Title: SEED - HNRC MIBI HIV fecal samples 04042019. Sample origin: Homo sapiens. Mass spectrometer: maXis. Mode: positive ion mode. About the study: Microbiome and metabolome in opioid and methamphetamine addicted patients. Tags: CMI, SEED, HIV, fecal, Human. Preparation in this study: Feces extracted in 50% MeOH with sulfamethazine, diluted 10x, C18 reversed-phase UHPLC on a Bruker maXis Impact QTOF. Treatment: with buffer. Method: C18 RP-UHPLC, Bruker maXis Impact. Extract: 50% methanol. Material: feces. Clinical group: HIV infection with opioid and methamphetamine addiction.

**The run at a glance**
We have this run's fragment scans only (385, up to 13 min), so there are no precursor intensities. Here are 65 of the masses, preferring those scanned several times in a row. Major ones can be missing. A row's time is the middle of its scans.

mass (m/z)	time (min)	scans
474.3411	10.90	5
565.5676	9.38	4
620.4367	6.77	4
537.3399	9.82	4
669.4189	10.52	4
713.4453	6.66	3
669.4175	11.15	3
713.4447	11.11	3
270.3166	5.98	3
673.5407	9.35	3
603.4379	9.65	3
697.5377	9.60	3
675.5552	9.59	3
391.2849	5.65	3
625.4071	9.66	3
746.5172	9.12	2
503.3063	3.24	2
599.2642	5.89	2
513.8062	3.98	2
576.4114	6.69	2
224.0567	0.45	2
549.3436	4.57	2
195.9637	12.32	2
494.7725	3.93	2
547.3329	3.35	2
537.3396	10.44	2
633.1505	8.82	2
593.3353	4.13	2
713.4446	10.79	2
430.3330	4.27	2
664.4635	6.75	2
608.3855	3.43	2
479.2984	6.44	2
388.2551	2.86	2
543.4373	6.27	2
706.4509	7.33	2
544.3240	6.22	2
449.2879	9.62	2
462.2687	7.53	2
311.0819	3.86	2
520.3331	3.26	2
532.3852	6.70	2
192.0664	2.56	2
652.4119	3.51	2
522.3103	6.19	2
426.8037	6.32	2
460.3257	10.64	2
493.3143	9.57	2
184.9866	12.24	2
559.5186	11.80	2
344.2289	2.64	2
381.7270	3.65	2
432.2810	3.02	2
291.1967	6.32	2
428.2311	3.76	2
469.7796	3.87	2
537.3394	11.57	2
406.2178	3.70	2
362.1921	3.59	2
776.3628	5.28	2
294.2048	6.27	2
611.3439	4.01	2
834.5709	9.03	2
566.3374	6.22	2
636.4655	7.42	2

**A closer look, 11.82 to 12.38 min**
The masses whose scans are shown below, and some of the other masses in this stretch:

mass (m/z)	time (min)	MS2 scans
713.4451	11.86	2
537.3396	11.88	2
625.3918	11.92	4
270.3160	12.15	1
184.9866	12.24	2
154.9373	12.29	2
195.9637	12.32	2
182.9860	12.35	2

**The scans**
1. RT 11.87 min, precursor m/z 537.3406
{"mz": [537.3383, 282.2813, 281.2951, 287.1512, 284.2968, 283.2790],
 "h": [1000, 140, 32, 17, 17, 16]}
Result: Tentative composition C28H50NaO8+. Another ion of the same compound would help confirm this.

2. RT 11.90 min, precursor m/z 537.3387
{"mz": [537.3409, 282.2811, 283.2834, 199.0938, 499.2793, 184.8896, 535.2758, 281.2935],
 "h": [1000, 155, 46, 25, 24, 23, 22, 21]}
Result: Tentative composition C28H50NaO8+. Another ion of the same compound would help confirm this.

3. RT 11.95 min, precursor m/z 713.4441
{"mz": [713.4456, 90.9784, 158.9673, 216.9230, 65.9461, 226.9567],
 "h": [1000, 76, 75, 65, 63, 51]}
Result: Composition C36H66NaO12+; not identified further. Another ion of the same compound would help confirm this.

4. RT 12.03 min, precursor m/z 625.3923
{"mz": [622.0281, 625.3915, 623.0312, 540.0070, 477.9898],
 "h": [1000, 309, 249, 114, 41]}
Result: Composition C32H58NaO10+; not identified further. Another ion of the same compound would help confirm this. Much of the strong signal is not assigned to this ion.

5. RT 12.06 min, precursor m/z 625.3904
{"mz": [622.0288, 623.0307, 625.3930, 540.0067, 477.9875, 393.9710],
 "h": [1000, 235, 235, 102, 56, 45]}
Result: Composition C32H58NaO10+; not identified further. Another ion of the same compound would help confirm this. Much of the strong signal is not assigned to this ion.

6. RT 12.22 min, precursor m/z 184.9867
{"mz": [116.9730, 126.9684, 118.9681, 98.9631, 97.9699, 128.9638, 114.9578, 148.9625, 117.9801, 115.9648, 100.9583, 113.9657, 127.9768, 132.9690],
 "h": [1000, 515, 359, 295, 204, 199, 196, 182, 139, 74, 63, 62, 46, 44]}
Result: Likely inorganic or metal-containing ion. Estimated probability 0.80.

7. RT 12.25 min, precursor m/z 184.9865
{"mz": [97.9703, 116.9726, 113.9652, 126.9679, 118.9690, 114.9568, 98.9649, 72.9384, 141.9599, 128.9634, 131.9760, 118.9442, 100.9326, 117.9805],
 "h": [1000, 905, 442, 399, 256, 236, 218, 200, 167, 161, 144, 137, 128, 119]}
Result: Likely inorganic or metal-containing ion. Estimated probability 0.80.

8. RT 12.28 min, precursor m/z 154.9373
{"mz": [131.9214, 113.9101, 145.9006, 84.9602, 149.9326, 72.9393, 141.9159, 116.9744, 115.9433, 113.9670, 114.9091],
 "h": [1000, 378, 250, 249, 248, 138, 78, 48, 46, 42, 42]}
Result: Likely inorganic or metal-containing ion. Estimated probability 0.80.

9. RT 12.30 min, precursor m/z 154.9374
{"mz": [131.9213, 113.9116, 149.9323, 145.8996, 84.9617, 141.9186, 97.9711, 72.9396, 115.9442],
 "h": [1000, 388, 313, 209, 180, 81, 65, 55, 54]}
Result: Likely inorganic or metal-containing ion. Estimated probability 0.80.

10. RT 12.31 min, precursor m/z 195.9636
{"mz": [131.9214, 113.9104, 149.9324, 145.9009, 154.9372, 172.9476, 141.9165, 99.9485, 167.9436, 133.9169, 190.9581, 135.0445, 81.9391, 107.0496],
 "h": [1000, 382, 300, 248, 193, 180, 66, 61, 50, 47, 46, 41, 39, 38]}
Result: Likely inorganic or metal-containing ion. Estimated probability 0.80.

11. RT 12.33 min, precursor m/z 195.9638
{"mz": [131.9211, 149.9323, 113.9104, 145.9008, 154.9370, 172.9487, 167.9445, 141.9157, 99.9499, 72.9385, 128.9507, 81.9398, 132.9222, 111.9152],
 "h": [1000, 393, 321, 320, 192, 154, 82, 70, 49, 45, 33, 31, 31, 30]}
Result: Likely inorganic or metal-containing ion. Estimated probability 0.80.

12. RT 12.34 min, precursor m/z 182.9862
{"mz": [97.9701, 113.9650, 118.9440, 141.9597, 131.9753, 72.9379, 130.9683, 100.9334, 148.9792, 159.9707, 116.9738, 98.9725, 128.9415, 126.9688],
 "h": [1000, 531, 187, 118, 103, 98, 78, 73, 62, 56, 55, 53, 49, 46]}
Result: Likely inorganic or metal-containing ion. Estimated probability 0.80.

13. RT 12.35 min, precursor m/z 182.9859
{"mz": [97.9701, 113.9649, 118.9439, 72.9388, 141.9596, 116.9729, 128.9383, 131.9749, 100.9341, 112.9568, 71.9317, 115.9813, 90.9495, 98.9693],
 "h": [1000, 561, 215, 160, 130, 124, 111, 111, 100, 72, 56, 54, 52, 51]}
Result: Likely inorganic or metal-containing ion. Estimated probability 0.80.

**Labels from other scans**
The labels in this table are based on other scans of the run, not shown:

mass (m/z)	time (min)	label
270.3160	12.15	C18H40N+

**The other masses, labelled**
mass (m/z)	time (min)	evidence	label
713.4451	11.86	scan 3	probably C36H66NaO12+
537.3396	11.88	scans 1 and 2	tentatively C28H50NaO8+
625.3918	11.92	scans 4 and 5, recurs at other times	probably C32H58NaO10+ (the spectrum may be mixed) (perhaps background, or a peak's tail)
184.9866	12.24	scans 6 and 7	probably an inorganic or metal-containing ion
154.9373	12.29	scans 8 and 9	probably an inorganic or metal-containing ion
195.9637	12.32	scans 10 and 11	probably an inorganic or metal-containing ion
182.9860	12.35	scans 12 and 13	probably an inorganic or metal-containing ion